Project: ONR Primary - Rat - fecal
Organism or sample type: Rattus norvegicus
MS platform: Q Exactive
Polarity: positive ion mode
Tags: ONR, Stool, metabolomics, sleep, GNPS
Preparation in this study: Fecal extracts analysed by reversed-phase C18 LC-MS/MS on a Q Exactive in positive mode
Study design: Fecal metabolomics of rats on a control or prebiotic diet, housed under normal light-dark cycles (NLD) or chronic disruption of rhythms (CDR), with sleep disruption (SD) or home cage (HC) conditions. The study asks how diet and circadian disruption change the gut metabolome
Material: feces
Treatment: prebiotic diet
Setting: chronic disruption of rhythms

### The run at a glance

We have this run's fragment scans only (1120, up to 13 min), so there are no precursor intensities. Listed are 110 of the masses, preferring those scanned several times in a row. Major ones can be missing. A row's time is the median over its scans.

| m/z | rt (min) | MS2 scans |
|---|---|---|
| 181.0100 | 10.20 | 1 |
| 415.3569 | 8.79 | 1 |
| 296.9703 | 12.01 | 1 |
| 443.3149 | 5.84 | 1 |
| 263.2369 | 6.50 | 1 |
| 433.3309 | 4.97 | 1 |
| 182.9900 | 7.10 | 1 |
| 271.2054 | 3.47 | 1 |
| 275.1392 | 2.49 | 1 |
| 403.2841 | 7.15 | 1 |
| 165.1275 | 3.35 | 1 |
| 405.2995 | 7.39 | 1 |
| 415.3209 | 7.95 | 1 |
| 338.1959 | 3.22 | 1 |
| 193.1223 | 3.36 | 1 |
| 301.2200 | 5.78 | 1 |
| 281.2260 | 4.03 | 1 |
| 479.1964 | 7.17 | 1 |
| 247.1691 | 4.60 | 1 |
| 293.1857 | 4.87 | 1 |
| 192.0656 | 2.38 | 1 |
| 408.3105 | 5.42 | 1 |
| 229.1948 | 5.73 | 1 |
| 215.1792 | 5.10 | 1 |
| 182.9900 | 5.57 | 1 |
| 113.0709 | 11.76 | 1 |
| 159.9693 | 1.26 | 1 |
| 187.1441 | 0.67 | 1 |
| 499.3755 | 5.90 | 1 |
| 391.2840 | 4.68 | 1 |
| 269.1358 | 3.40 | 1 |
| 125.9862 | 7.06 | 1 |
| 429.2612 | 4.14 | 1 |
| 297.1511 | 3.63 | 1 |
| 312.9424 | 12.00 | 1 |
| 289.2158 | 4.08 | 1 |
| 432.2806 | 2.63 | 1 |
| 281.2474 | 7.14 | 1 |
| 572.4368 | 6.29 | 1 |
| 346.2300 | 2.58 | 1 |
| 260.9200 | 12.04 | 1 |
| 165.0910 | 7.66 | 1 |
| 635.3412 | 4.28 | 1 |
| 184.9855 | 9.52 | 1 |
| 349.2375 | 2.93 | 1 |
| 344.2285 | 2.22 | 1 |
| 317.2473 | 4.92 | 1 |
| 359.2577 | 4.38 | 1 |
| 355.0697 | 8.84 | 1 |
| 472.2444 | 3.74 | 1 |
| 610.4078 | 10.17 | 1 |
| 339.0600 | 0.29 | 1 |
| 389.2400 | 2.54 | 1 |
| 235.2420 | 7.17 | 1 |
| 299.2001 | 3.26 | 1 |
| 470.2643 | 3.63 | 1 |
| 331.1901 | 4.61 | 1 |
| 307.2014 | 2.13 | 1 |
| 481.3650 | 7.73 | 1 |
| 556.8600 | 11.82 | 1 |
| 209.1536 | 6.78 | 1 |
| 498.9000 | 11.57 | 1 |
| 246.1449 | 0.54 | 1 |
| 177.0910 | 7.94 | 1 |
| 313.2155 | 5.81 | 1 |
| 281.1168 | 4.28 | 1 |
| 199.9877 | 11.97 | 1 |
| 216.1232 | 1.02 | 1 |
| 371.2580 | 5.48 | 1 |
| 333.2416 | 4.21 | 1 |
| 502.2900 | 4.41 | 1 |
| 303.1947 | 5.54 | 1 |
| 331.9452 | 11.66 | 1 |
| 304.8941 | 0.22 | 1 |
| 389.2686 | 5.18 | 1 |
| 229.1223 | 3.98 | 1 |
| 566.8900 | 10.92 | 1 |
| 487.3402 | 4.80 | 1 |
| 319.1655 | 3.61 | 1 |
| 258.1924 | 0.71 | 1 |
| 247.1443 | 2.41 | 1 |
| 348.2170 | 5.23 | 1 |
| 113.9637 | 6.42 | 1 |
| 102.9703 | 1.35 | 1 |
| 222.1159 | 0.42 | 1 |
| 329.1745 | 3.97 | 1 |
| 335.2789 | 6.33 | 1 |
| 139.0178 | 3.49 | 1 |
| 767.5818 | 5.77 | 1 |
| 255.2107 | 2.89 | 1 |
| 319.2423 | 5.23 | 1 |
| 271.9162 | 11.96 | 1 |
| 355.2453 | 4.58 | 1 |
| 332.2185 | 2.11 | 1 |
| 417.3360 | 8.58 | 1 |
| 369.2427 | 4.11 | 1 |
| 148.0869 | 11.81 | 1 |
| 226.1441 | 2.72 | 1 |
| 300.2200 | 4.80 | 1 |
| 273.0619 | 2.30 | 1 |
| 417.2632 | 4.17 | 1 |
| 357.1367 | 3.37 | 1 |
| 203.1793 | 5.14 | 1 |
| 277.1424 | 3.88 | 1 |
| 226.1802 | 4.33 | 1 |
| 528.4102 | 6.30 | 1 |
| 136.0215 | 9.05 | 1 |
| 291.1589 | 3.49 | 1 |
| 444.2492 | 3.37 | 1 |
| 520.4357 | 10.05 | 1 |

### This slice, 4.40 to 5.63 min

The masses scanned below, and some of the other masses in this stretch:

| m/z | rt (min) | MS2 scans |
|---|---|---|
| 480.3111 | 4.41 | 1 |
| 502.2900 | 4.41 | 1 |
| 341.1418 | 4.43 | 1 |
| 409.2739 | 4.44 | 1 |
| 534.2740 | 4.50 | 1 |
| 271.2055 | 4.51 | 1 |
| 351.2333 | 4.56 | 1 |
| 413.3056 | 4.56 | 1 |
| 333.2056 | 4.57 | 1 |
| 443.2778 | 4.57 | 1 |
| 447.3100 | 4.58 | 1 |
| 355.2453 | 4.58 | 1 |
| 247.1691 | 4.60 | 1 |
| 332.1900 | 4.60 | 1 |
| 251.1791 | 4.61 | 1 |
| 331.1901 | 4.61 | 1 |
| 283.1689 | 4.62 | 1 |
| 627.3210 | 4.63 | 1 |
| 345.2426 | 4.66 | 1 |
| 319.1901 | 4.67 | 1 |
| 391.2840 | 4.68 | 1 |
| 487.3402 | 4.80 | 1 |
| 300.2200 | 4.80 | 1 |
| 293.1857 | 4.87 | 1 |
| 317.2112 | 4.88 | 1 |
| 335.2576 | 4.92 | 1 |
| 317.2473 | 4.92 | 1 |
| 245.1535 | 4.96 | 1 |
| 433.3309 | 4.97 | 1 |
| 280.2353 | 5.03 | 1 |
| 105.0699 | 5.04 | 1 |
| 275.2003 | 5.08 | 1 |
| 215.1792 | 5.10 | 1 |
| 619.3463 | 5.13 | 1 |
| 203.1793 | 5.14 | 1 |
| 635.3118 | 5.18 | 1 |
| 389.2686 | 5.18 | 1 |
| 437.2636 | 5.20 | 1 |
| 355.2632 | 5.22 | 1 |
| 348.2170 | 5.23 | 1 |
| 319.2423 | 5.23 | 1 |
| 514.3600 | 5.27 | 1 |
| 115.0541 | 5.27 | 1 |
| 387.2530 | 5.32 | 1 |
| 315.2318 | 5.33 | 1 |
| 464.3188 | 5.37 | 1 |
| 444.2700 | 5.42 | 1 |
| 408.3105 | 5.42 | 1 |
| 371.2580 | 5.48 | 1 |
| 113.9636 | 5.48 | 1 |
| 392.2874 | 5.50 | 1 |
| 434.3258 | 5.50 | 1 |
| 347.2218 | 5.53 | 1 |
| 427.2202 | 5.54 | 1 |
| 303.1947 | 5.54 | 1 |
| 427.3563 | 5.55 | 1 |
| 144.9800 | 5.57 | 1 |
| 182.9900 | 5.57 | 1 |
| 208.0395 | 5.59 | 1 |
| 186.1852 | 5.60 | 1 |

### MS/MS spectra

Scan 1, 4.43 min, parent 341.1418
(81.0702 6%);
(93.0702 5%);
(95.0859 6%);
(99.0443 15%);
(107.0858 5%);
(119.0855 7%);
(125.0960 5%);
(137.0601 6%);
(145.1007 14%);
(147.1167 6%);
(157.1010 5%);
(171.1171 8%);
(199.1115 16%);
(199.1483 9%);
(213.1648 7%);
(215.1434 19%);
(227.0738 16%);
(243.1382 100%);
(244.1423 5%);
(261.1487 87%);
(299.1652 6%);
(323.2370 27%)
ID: The ion is C17H25O5S+. This ion alone may not settle the call.
Fragment ions:
  81.0702 C6H9+
  93.0702 C7H9+
  95.0859 C7H11+
  99.0443 C5H7O2+
  107.0858 C8H11+
  119.0855 C9H11+
  125.0960 C8H13O+
  137.0601 C8H9O2+
  145.1007 C11H13+
  147.1167 C11H15+
  157.1010 C12H13+
  171.1171 C13H15+
  199.1115 C14H15O+
  199.1483 C15H19+
  213.1648 C16H21+
  215.1434 C15H19O+
  227.0738 C11H15O3S+
  243.1382 C16H19O2+
  261.1487 C16H21O3+ loss of CH4O2S

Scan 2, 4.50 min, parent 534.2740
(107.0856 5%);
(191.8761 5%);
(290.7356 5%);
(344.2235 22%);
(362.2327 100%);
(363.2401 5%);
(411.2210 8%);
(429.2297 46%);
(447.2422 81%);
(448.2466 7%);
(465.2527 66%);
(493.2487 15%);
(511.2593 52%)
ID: No annotation.

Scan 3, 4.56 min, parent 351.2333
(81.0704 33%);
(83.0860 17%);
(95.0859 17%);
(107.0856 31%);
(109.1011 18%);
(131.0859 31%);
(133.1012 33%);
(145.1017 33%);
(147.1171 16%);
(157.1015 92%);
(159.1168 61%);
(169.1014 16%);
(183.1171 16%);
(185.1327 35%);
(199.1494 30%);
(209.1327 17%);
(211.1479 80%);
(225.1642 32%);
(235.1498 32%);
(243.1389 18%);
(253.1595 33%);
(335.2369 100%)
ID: The ion is best explained as C24H31O2+.
Fragment ions:
  81.0704 C6H9+
  83.0860 C6H11+
  95.0859 C7H11+
  107.0856 C8H11+
  109.1011 C8H13+
  131.0859 C10H11+
  133.1012 C10H13+
  145.1017 C11H13+
  147.1171 C11H15+
  157.1015 C12H13+
  159.1168 C12H15+
  169.1014 C13H13+
  183.1171 C14H15+
  185.1327 C14H17+
  209.1327 C16H17+
  211.1479 C16H19+
  225.1642 C17H21+
  243.1389 C16H19O2+
  253.1595 C18H21O+ loss of C6H10O

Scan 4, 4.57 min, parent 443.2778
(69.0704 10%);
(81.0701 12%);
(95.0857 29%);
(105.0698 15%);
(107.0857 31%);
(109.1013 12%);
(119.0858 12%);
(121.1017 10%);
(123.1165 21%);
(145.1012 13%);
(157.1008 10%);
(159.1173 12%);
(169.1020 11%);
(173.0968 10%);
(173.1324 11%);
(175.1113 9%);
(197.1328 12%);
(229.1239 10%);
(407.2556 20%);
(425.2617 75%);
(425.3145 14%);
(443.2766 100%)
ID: By mass alone: 173.1324 C13H17+, 169.1020 C13H13+, 159.1173 C12H15+, 157.1008 C12H13+, 145.1012 C11H13+, 123.1165 C9H15+, 121.1017 C9H13+, 119.0858 C9H11+, 109.1013 C8H13+, 107.0857 C8H11+, 105.0698 C8H9+, 95.0857 C7H11+, 81.0701 C6H9+, 69.0704 C5H9+.

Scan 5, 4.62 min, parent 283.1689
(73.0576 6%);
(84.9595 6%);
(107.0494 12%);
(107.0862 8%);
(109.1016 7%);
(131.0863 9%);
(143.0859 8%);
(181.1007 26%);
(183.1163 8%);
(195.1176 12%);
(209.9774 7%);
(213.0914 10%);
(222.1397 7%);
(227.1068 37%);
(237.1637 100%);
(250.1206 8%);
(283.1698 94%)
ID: Ion formula probably C19H23O2+.
Fragment ions:
  107.0494 C7H7O+
  107.0862 C8H11+
  109.1016 C8H13+
  131.0863 C10H11+
  143.0859 C11H11+
  181.1007 C14H13+
  183.1163 C14H15+
  195.1176 C15H15+ loss of C4H8O2
  213.0914 C14H13O2+ loss of C5H10
  227.1068 C15H15O2+ loss of C4H8
  237.1637 C18H21+ loss of CH2O2
  283.1698 C19H23O2+ precursor

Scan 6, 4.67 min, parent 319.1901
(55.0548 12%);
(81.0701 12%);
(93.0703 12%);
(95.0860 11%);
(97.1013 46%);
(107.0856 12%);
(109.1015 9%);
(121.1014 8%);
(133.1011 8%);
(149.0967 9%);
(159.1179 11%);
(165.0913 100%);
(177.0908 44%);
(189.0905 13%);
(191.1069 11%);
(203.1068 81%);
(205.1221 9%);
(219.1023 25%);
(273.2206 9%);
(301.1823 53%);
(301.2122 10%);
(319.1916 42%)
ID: C19H27O4+; most likely C19H26O4 as [M+H]+. No structure assigned.
Ranked candidates for C19H26O4 [M+H]+:
  Cc1c(C)c2c(c(C)c1O)C=CC(C)(CCCC(C)C(=O)O)O2 (in silico): 12%
  none of these: 88%
Fragment ions:
  55.0548 C4H7+
  81.0701 C6H9+
  93.0703 C7H9+
  95.0860 C7H11+
  97.1013 C7H13+
  107.0856 C8H11+
  109.1015 C8H13+
  121.1014 C9H13+
  133.1011 C10H13+
  149.0967 C10H13O+
  159.1179 C12H15+
  165.0913 C10H13O2+
  177.0908 C11H13O2+
  189.0905 C12H13O2+
  191.1069 C12H15O2+
  203.1068 C13H15O2+
  205.1221 C13H17O2+
  219.1023 C13H15O3+
  319.1916 C19H27O4+ precursor

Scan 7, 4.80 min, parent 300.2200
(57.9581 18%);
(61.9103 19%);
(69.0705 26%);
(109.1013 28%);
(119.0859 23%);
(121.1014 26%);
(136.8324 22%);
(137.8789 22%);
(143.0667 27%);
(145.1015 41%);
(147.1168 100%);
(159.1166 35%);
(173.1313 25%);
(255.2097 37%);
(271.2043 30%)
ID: By mass alone: 121.1014 C9H13+, 109.1013 C8H13+, 69.0705 C5H9+.

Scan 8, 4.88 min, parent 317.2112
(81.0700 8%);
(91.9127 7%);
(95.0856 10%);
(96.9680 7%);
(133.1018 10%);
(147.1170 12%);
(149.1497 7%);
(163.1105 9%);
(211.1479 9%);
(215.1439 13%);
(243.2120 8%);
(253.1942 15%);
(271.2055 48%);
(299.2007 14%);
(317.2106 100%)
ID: C20H29O3+; most likely C20H28O3 as [M+H]+. No structure assigned. Likely class: Prenol lipids.
Ranked candidates for C20H28O3 [M+H]+:
  7-oxo-13-epi-pimara-8,15-dien-18-oic acid, C=CC1(C)CCC2=C(C1)C(=O)CC1C(C)(C(=O)O)CCCC21C: 15%
  C=CC1(C)CCC2=C(CCC3C(C)(C(=O)O)CCCC23C)C1=O: 14%
  C=C1C(=O)C23CCC4C(C)(C(=O)O)CCCC4(C)C2CCC1C3: 9%
  C=CC1(C)CC2CCC3C(C)(C(=O)O)CCCC3(C)C2=CC1=O: 8%
  CC(C)C1=CCC2C(=CCC3C(C)(C(=O)O)CCCC23C)C1=O: 6%
  none of these: 48%
Fragment ions:
  81.0700 C6H9+
  95.0856 C7H11+
  133.1018 C10H13+
  147.1170 C11H15+
  211.1479 C16H19+
  215.1439 C15H19O+
  243.2120 C18H27+ loss of C2H2O3
  271.2055 C19H27O+ loss of CH2O2
  299.2007 C20H27O2+ loss of H2O
  317.2106 C20H29O3+ precursor

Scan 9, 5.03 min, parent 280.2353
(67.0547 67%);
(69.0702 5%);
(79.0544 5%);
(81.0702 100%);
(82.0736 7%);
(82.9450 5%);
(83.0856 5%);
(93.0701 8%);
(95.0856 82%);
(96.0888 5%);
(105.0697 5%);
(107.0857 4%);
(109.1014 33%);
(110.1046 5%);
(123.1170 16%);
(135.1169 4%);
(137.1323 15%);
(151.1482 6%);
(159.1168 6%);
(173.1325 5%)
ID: The ion is C18H31O2+. Likely class: Fatty Acyls. What was isolated is the M+1 isotope of that ion.

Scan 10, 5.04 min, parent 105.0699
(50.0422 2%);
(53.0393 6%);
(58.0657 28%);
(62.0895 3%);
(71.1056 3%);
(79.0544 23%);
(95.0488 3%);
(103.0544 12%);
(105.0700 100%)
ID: The ion is C8H9+.

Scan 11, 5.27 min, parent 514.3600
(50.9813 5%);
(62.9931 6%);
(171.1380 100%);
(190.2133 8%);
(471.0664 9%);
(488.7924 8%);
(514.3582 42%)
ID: [M+NH4]+ of C24H48O10; best candidate, uncertain: CCCCCCCC(=O)OCCOCCOCCOCCOCCOCCOCCOCCO. This scan alone may not settle the call.
Ranked candidates for C24H48O10 [M+NH4]+:
  CCCCCCCC(=O)OCCOCCOCCOCCOCCOCCOCCOCCO: 57%
  none of these: 43%
Fragment ions:
  171.1380 C10H19O2+
  514.3582 C24H52NO10+ precursor

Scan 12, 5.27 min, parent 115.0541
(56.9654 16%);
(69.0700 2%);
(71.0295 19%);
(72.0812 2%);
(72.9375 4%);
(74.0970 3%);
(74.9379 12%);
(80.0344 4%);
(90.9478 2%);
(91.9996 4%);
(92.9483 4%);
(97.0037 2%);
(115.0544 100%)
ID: Not annotated.

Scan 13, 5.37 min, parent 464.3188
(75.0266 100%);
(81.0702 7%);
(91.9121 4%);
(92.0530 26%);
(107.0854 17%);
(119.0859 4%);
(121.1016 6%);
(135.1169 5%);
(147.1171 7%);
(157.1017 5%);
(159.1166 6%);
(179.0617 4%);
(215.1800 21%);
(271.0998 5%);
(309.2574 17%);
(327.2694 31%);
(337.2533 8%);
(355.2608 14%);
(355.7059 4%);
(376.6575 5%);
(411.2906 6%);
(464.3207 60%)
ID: Ion formula probably C27H46NO3S+. Likely class: Steroids and steroid derivatives.
Ranked candidates for C27H45NO3S [M+H]+:
  CSCCNC(=O)CCC(C)C1CCC2C3CCC4CC(O)CCC4(C)C3CC(=O)C12C (in silico): 14%
  none of these: 86%
Fragment ions:
  75.0266 C3H7S+
  81.0702 C6H9+
  92.0530 C3H10NS+
  107.0854 C8H11+
  119.0859 C9H11+
  121.1016 C9H13+
  135.1169 C10H15+
  147.1171 C11H15+
  157.1017 C12H13+
  159.1166 C12H15+
  215.1800 C16H23+
  309.2574 C23H33+
  327.2694 C23H35O+
  337.2533 C24H33O+
  464.3207 C27H46NO3S+ precursor

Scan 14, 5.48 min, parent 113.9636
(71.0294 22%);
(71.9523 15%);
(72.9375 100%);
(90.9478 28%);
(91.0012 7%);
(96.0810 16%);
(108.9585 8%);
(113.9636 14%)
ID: Probably not a sample metabolite as such: iron adduct ion, FeC2H4NO+.

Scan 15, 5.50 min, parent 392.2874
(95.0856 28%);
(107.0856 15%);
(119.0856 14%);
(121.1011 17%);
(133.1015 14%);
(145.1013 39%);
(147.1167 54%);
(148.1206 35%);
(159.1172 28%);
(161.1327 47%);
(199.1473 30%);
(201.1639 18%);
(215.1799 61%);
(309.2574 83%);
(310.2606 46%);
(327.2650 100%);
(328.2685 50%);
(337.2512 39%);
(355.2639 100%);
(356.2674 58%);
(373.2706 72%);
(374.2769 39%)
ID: The ion is C24H39O4+. Likely class: Steroids and steroid derivatives. What was isolated is the M+1 isotope of that ion.

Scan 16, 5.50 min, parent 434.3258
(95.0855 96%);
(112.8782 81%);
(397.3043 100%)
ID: Ion formula probably C26H44NO4+. This scan alone may not settle the call.

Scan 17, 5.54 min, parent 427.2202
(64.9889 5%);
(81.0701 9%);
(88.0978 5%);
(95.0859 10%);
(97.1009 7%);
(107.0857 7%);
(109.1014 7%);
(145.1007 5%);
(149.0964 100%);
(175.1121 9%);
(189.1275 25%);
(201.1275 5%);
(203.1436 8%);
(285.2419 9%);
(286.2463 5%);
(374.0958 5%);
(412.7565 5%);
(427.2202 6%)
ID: By mass alone: 149.0964 C10H13O+, 109.1014 C8H13+, 107.0857 C8H11+, 97.1009 C7H13+, 95.0859 C7H11+, 81.0701 C6H9+.

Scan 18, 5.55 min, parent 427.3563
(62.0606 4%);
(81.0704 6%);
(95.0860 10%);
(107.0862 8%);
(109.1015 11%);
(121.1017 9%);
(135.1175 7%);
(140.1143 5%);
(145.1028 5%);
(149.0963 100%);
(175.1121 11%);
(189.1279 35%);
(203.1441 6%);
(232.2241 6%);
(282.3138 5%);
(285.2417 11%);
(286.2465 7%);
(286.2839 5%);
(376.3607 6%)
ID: C29H47O2+; most likely C29H46O2 as [M+H]+. No structure assigned. Likely class: Prenol lipids.
Ranked candidates for C29H46O2 [M+H]+:
  CC(C)=CCCC(C)=CCCC(C)CCCC1(C)CCc2c(C)c(O)c(C)c(C)c2O1: 14%
  CC(=CCCC1(C)CCc2c(C)cc(C)c(C)c2O1)CCC=C(C)CCCC(C)CO (in silico): 9%
  none of these: 77%
Fragment ions:
  81.0704 C6H9+
  95.0860 C7H11+
  107.0862 C8H11+
  109.1015 C8H13+
  121.1017 C9H13+
  135.1175 C10H15+
  149.0963 C10H13O+
  175.1121 C12H15O+
  189.1279 C13H17O+
  203.1441 C14H19O+

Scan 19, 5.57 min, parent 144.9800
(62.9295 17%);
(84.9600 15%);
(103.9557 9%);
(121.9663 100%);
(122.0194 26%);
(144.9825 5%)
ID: Reads as inorganic or metal-containing ion.

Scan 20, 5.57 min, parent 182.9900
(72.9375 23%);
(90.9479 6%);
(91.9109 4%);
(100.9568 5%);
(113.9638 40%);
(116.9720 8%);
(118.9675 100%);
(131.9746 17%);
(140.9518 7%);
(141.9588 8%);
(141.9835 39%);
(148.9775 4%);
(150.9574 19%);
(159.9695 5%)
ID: Reads as inorganic or metal-containing ion.

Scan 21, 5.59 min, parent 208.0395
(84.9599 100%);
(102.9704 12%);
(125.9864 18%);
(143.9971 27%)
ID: Reads as inorganic or metal-containing ion.

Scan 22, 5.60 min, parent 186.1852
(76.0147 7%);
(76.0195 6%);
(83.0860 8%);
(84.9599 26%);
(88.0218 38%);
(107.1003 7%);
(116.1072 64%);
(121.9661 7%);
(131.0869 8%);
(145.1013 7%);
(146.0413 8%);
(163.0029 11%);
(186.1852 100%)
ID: The ion is C11H24NO+. This scan alone may not settle the call.

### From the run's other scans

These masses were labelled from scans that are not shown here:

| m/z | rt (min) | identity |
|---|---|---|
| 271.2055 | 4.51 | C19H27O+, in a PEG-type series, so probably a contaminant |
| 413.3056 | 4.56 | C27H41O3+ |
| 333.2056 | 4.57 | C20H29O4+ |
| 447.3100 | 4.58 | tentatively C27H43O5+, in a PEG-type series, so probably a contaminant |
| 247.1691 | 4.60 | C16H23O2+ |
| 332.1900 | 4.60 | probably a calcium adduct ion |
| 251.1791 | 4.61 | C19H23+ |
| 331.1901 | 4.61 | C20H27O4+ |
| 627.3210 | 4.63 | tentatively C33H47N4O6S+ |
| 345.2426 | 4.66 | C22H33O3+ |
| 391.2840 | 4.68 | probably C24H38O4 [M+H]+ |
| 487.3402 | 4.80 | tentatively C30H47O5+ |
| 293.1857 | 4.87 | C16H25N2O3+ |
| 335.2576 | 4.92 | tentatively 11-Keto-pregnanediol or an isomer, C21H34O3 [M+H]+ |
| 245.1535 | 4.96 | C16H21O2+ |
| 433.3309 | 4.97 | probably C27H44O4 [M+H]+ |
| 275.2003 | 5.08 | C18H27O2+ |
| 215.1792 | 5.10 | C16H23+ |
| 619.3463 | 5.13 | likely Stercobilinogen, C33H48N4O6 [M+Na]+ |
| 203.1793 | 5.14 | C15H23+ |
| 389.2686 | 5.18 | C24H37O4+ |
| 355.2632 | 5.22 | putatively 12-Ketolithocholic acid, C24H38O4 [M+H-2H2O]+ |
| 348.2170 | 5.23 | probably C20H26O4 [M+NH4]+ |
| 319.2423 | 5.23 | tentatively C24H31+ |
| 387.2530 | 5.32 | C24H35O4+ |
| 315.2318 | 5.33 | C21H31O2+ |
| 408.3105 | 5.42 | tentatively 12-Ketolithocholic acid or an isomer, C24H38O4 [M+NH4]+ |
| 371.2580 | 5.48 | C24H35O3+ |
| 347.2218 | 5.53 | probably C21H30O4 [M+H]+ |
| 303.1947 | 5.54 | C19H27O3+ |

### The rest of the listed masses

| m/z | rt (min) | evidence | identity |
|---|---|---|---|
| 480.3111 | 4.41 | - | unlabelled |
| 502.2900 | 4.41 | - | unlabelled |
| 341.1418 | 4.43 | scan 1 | probably C17H25O5S+ |
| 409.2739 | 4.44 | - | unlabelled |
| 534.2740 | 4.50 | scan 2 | unlabelled |
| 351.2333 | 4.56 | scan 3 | C24H31O2+ |
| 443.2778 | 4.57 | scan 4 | unlabelled |
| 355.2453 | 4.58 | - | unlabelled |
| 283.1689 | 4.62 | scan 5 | tentatively C19H23O2+ |
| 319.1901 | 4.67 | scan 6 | probably C19H26O4 [M+H]+ |
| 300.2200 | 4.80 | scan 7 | unlabelled |
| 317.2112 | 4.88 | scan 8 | probably C20H28O3 [M+H]+ |
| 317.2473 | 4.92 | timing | probably [M+H-H2O]+ of the molecule that gives 335.2576 (tentatively 11-Keto-pregnanediol or an isomer) |
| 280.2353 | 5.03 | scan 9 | perhaps an isotope peak of C18H31O2+ |
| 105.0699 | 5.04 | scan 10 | probably C8H9+ |
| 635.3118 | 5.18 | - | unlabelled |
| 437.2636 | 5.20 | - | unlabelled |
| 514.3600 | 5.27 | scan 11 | tentatively CCCCCCCC(=O)OCCOCCOCCOCCOCCOCCOCCOCCO, C24H48O10 [M+NH4]+, usually a lab contaminant |
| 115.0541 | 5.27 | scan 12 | unlabelled |
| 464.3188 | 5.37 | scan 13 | tentatively C27H46NO3S+ |
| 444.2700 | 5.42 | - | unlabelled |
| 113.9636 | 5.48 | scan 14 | probably an iron adduct ion |
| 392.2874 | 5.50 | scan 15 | perhaps an isotope peak of C24H39O4+ |
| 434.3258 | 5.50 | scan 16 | tentatively C26H44NO4+ |
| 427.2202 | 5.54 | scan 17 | unlabelled |
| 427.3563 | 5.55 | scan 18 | probably C29H46O2 [M+H]+ |
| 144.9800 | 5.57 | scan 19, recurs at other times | probably an inorganic or metal-containing ion (perhaps background, or a peak's tail) |
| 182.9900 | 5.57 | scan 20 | probably an inorganic or metal-containing ion |
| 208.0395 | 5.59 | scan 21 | probably an inorganic or metal-containing ion |
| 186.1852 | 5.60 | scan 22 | probably C11H24NO+ |

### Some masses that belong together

- At 4.92 min, 2 masses probably come from one molecule, tentatively 11-Keto-pregnanediol or an isomer (C21H34O3): 335.2576 [M+H]+ and 317.2473 [M+H-H2O]+.